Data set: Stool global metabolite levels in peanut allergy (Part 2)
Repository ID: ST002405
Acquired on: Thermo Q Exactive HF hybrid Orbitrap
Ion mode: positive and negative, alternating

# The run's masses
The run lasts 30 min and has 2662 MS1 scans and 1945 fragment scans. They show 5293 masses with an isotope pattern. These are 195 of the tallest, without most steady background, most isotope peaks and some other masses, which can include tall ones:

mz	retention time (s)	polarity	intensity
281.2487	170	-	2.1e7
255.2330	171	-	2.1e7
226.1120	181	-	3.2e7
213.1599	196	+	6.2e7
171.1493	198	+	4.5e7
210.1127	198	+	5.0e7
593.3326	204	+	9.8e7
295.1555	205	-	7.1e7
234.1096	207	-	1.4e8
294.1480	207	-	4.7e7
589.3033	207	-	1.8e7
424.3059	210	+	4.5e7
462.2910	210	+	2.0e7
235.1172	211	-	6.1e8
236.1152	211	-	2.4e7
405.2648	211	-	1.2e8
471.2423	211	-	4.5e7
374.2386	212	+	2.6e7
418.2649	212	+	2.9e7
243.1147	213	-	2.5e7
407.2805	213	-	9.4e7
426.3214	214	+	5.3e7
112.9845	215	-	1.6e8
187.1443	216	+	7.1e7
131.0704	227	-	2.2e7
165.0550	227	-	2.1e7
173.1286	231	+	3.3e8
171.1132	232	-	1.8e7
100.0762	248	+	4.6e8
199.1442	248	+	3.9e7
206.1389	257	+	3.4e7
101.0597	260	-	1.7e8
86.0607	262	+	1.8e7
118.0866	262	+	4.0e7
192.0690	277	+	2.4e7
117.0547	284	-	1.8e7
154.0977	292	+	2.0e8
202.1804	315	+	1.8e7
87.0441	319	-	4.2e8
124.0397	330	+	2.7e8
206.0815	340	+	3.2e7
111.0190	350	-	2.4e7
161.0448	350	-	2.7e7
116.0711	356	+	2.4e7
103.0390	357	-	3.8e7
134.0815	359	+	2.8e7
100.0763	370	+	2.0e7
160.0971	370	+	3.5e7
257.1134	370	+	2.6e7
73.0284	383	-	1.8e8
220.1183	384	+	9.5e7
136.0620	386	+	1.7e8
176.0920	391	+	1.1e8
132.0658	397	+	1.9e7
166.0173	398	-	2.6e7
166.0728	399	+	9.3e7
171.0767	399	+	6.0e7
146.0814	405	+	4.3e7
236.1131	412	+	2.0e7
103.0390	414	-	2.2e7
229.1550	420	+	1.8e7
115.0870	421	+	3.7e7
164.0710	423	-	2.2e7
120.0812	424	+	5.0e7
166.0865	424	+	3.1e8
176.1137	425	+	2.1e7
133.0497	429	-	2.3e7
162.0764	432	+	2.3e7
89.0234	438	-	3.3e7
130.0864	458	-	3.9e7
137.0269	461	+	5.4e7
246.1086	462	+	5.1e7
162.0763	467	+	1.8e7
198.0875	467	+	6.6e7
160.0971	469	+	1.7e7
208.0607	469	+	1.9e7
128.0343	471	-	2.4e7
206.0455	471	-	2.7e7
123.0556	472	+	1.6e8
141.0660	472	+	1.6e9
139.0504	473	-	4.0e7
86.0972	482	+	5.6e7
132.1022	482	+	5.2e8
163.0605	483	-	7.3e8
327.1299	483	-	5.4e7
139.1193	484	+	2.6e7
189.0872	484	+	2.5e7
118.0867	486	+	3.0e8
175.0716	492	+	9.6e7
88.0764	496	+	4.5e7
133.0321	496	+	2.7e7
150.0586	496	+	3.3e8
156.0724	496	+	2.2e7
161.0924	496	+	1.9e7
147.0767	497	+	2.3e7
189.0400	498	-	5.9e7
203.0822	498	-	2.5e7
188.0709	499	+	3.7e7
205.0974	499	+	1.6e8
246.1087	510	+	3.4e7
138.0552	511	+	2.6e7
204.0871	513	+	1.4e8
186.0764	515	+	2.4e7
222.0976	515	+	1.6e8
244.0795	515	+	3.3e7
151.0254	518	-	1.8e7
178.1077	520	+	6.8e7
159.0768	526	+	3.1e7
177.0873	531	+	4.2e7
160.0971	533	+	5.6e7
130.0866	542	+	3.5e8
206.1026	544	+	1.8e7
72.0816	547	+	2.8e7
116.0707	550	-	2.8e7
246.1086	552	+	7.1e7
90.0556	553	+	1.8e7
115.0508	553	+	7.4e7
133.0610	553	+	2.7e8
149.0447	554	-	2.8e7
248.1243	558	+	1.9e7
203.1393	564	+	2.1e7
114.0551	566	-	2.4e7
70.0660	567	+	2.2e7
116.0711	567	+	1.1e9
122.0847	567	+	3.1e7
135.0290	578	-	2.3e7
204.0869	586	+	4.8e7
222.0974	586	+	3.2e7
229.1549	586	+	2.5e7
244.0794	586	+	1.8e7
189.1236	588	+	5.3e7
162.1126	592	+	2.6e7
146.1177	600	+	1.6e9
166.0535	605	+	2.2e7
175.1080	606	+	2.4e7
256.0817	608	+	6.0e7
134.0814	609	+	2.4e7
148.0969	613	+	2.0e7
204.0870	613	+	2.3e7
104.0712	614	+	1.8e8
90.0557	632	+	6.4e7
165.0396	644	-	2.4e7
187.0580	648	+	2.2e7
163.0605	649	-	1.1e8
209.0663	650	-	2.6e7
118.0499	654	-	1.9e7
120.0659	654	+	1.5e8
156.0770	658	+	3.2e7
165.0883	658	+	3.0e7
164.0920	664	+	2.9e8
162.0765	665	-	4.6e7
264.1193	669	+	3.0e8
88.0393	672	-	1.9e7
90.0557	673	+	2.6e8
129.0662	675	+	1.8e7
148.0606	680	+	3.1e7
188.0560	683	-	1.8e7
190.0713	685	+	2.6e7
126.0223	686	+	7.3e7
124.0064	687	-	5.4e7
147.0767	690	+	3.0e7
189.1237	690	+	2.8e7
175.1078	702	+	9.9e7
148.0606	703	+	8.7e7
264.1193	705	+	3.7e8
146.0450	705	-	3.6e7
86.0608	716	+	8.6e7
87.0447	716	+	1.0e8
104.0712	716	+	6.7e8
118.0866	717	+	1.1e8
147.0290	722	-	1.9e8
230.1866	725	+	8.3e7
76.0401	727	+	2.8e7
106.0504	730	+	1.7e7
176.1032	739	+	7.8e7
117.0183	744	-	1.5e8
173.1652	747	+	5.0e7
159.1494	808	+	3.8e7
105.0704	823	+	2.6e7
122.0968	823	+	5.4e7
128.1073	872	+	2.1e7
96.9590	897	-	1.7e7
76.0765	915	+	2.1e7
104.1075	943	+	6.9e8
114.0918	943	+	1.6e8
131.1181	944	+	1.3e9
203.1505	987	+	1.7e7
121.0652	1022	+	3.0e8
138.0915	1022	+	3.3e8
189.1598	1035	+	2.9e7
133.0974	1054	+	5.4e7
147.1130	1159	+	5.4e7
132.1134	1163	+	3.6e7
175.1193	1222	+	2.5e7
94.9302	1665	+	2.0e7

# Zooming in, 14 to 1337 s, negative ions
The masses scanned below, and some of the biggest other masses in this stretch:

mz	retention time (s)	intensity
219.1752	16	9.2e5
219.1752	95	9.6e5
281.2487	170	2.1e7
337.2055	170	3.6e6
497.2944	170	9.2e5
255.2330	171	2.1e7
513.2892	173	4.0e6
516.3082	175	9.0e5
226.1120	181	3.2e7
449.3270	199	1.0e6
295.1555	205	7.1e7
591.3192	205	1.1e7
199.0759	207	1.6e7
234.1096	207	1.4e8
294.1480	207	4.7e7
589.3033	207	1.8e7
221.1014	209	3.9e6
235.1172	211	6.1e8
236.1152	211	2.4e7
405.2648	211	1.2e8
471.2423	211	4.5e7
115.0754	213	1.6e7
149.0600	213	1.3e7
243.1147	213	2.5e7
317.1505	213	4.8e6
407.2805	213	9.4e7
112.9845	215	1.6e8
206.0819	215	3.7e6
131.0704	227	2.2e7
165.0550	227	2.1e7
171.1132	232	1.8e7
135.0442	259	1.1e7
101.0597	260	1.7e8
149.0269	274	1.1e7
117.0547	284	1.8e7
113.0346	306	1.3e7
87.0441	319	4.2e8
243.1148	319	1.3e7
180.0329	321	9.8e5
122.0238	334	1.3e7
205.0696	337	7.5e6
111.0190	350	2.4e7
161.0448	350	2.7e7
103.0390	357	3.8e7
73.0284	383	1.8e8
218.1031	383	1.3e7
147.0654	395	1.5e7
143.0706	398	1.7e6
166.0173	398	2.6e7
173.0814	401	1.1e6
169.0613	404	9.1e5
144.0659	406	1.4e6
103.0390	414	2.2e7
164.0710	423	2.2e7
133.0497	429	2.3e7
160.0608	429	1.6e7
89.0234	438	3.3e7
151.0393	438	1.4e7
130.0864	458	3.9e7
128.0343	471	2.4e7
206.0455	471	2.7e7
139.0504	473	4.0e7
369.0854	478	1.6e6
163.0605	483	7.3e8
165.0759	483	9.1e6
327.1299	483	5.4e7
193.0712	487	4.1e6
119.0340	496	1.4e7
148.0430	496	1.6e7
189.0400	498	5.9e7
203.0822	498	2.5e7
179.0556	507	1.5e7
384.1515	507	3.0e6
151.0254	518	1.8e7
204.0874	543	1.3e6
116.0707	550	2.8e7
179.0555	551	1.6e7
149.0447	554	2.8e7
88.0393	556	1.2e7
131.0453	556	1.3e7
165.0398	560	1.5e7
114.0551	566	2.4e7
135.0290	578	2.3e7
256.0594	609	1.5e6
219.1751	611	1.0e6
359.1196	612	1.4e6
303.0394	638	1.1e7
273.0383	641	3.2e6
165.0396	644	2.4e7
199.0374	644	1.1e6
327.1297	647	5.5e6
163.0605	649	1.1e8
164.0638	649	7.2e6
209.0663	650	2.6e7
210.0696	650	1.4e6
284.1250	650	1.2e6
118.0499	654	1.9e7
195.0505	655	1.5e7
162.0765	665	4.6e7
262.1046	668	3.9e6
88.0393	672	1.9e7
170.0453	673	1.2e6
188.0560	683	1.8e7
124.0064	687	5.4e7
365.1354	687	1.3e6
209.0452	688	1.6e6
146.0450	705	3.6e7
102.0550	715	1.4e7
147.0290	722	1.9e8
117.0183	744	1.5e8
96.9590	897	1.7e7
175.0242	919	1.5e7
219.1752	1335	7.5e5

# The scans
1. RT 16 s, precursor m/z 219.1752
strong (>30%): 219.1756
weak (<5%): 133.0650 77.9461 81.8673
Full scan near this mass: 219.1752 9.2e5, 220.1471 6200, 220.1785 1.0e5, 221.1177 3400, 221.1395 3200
Ion formula probably C15H23O-. This scan alone may not settle the call.

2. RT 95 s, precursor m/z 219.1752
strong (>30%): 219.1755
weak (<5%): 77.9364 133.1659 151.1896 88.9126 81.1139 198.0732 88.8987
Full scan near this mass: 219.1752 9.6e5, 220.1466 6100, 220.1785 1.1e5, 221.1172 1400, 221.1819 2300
Composition C15H23O-; not identified further. This scan alone may not settle the call.

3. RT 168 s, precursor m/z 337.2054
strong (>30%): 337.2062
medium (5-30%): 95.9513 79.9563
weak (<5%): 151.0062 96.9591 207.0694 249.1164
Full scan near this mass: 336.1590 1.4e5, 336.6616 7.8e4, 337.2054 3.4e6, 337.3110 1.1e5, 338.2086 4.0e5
Ion formula probably C16H33O5S-.

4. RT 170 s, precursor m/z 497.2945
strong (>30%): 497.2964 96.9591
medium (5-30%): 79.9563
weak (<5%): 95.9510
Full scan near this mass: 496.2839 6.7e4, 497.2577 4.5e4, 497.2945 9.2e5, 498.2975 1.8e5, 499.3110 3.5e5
Ion formula probably C27H45O6S-. Another ion of the same compound would help confirm this.

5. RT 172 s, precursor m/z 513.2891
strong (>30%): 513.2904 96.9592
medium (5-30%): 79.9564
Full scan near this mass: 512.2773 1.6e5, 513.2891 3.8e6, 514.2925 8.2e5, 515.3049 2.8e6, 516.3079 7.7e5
Ion formula probably C27H45O7S-. Another ion of the same compound would help confirm this.

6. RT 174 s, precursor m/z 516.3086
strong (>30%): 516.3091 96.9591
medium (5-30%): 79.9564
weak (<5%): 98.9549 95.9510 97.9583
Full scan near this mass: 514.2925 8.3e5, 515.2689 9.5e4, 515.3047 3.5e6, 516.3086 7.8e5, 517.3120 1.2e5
Ion formula probably C27H47O7S-. The selected precursor is its M+1 isotope peak.

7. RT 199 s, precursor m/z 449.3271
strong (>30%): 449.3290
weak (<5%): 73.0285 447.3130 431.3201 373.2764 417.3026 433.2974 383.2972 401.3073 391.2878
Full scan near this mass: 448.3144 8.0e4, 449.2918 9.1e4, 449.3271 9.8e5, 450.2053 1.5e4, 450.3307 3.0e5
Ion formula probably C27H45O5-.

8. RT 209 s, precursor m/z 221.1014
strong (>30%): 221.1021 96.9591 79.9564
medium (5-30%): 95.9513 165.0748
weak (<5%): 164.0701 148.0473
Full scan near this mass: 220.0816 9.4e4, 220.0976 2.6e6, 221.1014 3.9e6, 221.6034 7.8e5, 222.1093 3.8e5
Likely multiply charged ion. Another ion of the same compound would help confirm this. (p = 0.90)

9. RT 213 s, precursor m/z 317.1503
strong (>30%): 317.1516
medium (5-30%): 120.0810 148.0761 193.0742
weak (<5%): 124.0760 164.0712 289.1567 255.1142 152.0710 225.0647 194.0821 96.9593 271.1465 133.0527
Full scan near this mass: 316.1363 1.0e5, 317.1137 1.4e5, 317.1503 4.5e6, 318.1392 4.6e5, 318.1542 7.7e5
Precursor loses CO to 289.1567.

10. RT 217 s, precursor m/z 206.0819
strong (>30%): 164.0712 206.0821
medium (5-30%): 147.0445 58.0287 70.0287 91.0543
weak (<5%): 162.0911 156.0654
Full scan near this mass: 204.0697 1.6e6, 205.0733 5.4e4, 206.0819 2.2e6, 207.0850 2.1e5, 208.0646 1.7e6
Ion formula probably C11H12NO3-. This spectrum alone may not be enough to confirm it. (p = 0.76).
Peaks:
  206.0821 C11H12NO3- precursor
  164.0712 C9H10NO2- (C2H2O lost)

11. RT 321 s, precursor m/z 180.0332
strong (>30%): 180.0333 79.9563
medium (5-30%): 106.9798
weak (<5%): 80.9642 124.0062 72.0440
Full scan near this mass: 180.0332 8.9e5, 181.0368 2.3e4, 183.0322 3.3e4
Likely inorganic or metal-containing ion. (p = 0.80)

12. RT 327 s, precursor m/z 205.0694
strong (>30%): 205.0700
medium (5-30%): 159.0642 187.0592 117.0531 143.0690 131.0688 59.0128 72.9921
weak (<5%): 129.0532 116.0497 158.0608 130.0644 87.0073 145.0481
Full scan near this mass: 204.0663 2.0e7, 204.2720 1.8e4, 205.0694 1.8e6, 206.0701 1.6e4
Precursor loses H2O to 187.0592, CH2O2 to 159.0642, C2H2O3 to 131.0688.

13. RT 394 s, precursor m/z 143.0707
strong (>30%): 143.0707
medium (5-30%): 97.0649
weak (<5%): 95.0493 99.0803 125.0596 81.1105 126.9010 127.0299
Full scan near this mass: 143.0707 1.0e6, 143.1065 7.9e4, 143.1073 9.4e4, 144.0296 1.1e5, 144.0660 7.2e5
Precursor loses CO2 to 99.0803, CH2O2 to 97.0649.

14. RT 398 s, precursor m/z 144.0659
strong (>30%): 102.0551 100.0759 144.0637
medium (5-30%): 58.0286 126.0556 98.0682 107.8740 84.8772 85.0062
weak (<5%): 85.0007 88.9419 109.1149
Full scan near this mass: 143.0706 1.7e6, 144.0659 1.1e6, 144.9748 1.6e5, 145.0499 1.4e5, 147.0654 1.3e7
Precursor loses C2H2O to 102.0551, CO2 to 100.0759.

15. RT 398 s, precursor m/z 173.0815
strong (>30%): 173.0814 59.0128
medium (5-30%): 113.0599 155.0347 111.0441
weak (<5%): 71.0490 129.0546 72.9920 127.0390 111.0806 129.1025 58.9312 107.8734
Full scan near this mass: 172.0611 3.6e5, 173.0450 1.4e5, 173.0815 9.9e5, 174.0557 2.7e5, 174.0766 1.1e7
Ion formula probably C8H13O4-. This spectrum alone may not be enough to confirm it.

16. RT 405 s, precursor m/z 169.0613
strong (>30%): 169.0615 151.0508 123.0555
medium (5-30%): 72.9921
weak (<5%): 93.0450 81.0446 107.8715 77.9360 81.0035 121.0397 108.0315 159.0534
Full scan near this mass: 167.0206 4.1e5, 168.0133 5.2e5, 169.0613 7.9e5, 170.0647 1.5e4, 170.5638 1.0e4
Precursor loses H2O to 151.0508, CH2O2 to 123.0555.

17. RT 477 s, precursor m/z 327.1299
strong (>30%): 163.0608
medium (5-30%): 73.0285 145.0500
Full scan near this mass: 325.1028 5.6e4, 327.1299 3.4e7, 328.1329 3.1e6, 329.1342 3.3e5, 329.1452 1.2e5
Composition C12H23O10-; not identified further. (p = 0.99).
Peaks:
  163.0608 C6H11O5-
  145.0500 C6H9O4-

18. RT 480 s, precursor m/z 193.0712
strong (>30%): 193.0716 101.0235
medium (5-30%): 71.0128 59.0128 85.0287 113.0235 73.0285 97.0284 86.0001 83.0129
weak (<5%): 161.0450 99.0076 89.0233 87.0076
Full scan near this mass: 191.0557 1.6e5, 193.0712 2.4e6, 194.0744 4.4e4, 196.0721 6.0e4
Ion formula probably C7H13O6-. This spectrum alone may not be enough to confirm it.

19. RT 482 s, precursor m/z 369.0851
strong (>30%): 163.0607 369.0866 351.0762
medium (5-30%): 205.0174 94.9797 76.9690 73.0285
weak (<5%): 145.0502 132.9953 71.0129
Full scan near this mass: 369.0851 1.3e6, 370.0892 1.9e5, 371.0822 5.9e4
Formula candidates: C17H13N4O6- 0.35. Precursor loses H2O to 351.0762.

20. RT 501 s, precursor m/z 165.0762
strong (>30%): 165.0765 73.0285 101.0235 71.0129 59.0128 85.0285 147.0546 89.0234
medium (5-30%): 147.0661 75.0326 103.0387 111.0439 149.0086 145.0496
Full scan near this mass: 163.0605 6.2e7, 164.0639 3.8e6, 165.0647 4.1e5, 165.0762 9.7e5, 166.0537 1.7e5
Precursor loses H2O to 147.0661, 3 H2O to 111.0439.

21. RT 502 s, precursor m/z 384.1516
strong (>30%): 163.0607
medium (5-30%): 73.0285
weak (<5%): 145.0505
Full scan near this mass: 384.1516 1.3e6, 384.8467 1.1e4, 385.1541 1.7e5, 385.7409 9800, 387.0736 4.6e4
Composition C14H26NO11-; not identified further. (p = 0.93).
Peaks:
  163.0607 C6H11O5-
  145.0505 C6H9O4-

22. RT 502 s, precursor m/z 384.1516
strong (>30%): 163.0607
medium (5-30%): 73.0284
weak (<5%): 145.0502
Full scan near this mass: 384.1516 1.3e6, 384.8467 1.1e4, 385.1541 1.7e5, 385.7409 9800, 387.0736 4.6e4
Composition C14H26NO11-; not identified further. (p = 0.93).
Peaks:
  163.0607 C6H11O5-

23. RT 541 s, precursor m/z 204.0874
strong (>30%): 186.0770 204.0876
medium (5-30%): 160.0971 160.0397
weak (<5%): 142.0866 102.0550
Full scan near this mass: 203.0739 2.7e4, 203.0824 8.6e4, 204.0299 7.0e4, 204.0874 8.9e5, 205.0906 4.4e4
Ion formula probably C8H14NO5-. (p = 0.76).
Peaks:
  204.0876 C8H14NO5- precursor
  186.0770 C8H12NO4- (H2O lost)

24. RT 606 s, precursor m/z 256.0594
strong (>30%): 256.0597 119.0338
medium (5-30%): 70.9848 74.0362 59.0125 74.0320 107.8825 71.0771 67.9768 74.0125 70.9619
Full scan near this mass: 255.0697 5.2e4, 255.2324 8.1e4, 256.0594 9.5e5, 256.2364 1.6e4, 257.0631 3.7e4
Composition C8H15ClNO6-; not identified further. This scan alone may not settle the call.

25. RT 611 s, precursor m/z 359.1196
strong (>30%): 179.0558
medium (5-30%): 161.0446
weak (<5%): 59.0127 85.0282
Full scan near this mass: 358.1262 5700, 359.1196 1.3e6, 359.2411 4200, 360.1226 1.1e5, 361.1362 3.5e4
Composition C12H23O12-; not identified further. (p = 0.99). Likely class: Organooxygen compounds.
Peaks:
  179.0558 C6H11O6-

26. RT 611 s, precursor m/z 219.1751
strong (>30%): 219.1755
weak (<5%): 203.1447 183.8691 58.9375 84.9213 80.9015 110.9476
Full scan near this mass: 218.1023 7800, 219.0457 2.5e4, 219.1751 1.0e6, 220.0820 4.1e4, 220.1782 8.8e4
Ion formula probably C15H23O-. This scan alone may not settle the call.

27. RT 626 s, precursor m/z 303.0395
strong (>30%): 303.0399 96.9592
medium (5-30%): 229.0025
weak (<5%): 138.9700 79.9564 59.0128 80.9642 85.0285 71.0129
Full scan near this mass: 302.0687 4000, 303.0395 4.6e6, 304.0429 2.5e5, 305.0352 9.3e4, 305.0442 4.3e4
Ion formula probably C8H15O10S-.

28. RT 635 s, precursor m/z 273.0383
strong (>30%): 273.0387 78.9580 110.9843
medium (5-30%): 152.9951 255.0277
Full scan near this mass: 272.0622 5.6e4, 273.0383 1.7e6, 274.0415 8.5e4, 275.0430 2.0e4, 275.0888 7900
Ion C7H14O9P-, likely [M-H]- of C7H15O9P; structure open.

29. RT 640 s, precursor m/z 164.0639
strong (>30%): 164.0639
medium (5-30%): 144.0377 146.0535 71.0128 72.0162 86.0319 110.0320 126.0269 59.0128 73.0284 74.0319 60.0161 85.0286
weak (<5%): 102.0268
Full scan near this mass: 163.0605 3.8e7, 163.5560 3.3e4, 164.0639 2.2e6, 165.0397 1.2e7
Precursor loses H2O to 146.0535, 3 H2O to 110.0320.

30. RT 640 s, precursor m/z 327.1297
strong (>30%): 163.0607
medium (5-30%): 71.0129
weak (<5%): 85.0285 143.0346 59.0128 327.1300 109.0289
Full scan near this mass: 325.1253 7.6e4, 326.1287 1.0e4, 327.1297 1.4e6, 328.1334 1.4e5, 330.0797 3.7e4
Composition C12H23O10-; not identified further. (p = 0.99).
Peaks:
  327.1300 C12H23O10- precursor
  163.0607 C6H11O5-

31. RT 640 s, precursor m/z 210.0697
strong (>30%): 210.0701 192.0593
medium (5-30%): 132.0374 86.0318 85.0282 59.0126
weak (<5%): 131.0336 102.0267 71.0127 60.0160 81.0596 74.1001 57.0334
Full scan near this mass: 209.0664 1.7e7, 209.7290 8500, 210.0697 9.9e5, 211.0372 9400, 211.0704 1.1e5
Ion formula probably C7H13O7-. The selected precursor is its M+1 isotope peak.

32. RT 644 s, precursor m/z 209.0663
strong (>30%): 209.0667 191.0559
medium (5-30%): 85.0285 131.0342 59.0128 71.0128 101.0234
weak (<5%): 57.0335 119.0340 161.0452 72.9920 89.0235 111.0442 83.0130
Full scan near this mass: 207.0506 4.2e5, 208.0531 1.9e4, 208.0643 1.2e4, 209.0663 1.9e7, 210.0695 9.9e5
Composition C7H13O7-; not identified further. (p = 0.97).
Peaks:
  209.0667 C7H13O7- precursor
  191.0559 C7H11O6- (H2O lost)

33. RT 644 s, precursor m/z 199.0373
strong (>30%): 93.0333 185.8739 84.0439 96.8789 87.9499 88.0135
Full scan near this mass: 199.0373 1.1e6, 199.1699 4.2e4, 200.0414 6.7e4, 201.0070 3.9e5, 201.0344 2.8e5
Ion formula probably C6H12ClO5-. Another ion of the same compound would help confirm this.

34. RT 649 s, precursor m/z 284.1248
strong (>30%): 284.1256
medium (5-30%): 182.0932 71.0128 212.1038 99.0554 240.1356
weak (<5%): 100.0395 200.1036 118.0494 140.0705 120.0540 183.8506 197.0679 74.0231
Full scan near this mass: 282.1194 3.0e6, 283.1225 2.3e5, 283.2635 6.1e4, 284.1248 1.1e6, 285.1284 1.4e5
Ion C12H18N3O5-, likely [M-H]- of C12H19N3O5; structure open. (p = 0.88).
Peaks:
  284.1256 C12H18N3O5- precursor
  240.1356 C11H18N3O3- (CO2 lost)
  212.1038 C9H14N3O3- (C3H4O2 lost)
  200.1036 C8H14N3O3- (C4H4O2 lost)
  182.0932 C8H12N3O2-

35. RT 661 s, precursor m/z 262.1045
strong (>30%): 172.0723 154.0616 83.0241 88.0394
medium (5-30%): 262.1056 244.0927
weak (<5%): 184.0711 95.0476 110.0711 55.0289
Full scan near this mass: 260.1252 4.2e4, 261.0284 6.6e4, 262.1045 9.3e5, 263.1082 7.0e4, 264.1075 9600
[M-H]- of C9H17N3O6; a weak lead is Creatine riboside, CN(CC(=O)O)C(N)=NC1OC(CO)C(O)C1O or something close to it. (p = 0.52). Likely class: Carboxylic acids and derivatives.
Chance of each structure for C9H17N3O6 [M-H]-:
  Creatine riboside, CN(CC(=O)O)C(N)=NC1OC(CO)C(O)C1O (0.38)
  not listed (0.62)
Peaks:
  262.1056 C9H16N3O6- precursor
  172.0723 C6H10N3O3- (C3H6O3 lost)
  154.0616 C6H8N3O2-

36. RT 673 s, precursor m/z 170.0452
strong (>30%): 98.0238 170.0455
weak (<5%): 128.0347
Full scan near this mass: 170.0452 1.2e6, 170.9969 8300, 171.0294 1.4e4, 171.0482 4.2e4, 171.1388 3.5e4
Ion formula probably C7H8NO4-. Another ion of the same compound would help confirm this.

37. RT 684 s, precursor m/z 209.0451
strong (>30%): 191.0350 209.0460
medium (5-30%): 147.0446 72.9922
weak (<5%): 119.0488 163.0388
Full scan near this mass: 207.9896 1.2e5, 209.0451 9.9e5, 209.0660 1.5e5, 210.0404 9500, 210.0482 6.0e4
Formula candidates: C10H9O5- 0.96. If right, neutral C10H10O5, [M-H]-. Under C10H9O5-: assigned ions: 191.0350 C10H7O4-, 147.0446 C9H7O2-. Precursor loses H2O to 191.0350.

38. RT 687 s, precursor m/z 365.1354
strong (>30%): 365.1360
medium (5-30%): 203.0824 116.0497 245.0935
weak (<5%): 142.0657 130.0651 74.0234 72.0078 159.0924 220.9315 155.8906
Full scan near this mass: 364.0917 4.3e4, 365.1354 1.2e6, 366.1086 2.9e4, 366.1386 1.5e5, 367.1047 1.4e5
Ion C17H21N2O7-, likely [M-H]- of C17H22N2O7; structure open. (p = 0.92). Likely class: Carboxylic acids and derivatives.
Chance of each structure for C17H22N2O7 [M-H]-:
  1-beta-D-Glucopyranosyl-L-tryptophan, NC(Cc1cn(C2OC(CO)C(O)C(O)C2O)c2ccccc12)C(=O)O (0.07)
  N-(1-Deoxy-1-fructosyl)tryptophan, O=C(O)C(Cc1c[nH]c2ccccc12)NCC1(O)OC(CO)C(O)C1O (0.05)
  NC(Cc1c[nH]c2ccccc12)C(=O)OCC1OC(O)C(O)C(O)C1O (0.05)
  NC(Cc1c[nH]c2ccccc12)C(=O)OCC1OC(O)(CO)C(O)C1O (0.03)
  NC(Cc1c[nH]c2ccccc12)C(=O)OC1C(O)OC(CO)C(O)C1O (0.03)
  not listed (0.77)
Peaks:
  365.1360 C17H21N2O7- precursor
  245.0935 C13H13N2O3-
  203.0824 C11H11N2O2-
  142.0657 C10H8N-

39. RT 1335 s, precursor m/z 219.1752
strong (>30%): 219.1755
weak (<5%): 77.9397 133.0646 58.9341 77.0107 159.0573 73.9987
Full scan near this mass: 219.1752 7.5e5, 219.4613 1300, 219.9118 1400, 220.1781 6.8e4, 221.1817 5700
Ion formula probably C15H23O-. This scan alone may not settle the call.

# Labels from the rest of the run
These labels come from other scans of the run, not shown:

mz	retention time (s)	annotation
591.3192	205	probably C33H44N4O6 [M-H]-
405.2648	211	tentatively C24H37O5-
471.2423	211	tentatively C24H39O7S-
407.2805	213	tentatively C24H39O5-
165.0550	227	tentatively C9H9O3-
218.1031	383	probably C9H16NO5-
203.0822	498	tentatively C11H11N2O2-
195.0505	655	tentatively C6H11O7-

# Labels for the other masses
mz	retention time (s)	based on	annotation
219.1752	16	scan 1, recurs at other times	tentatively C15H23O- (perhaps background, or a peak's tail)
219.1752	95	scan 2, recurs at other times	probably C15H23O- (perhaps background, or a peak's tail)
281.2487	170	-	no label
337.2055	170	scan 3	tentatively C16H33O5S-
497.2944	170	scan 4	tentatively C27H45O6S-
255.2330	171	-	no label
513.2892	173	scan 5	tentatively C27H45O7S-
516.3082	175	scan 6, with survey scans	probably an isotope peak of 515.3049
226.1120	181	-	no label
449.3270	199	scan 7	tentatively C27H45O5-
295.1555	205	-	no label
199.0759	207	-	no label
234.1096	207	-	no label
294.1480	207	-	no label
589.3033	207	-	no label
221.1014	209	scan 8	probably a multiply charged ion
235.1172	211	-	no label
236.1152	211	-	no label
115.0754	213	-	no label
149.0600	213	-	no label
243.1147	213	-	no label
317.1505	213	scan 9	no label
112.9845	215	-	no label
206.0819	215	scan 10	tentatively C11H12NO3-
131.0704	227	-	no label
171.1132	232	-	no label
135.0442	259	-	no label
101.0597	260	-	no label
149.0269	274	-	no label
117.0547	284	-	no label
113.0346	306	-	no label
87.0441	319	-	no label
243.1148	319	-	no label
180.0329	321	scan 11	probably an inorganic or metal-containing ion
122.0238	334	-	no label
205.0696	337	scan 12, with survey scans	probably an isotope peak of 204.0663
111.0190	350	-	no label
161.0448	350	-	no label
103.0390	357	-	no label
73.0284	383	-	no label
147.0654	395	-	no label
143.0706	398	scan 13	no label
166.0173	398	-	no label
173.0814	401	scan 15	tentatively C8H13O4-
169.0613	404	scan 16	no label
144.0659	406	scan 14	no label
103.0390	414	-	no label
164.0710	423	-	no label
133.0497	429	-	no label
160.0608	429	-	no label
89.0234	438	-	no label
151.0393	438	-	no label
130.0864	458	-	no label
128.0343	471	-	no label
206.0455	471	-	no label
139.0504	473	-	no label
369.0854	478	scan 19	no label
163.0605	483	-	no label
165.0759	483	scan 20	no label
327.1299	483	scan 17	C12H23O10-
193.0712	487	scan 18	tentatively C7H13O6-
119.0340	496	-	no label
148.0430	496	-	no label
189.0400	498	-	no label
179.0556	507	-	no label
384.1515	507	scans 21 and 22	C14H26NO11-
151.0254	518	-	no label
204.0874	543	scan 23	tentatively C8H14NO5-
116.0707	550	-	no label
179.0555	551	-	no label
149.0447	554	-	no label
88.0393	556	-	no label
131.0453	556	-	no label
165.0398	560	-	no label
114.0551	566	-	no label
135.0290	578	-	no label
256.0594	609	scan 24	probably C8H15ClNO6-
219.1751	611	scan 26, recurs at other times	tentatively C15H23O- (perhaps background, or a peak's tail)
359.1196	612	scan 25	C12H23O12-
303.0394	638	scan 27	tentatively C8H15O10S-
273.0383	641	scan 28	probably C7H15O9P [M-H]-
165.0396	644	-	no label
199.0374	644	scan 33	tentatively C6H12ClO5-
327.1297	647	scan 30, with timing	probably [2M-H]- of the molecule that gives 209.0663 (C6H12O5)
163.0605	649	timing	probably [M-H]- of the molecule that gives 209.0663 (C6H12O5)
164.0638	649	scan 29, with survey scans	probably an isotope peak of 163.0605
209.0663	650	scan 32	C7H13O7-, which with 163.0605 and 327.1297 fits [M+HCOO]- of C6H12O5
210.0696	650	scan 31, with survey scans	probably an isotope peak of 209.0663
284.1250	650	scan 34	probably C12H19N3O5 [M-H]-
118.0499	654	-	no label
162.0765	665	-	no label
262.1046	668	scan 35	tentatively Creatine riboside or an isomer, C9H17N3O6 [M-H]-
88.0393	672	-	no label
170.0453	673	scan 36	tentatively C7H8NO4-
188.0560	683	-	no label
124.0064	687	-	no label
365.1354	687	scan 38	probably C17H22N2O7 [M-H]-
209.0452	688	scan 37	no label
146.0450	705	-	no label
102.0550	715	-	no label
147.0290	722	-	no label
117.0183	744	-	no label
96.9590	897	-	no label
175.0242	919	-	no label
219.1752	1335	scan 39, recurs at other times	tentatively C15H23O- (perhaps background, or a peak's tail)

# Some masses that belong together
- At 650 s, 3 masses probably come from one molecule, C6H12O5: 209.0663 [M+HCOO]-, 163.0605 [M-H]- and 327.1297 [2M-H]-.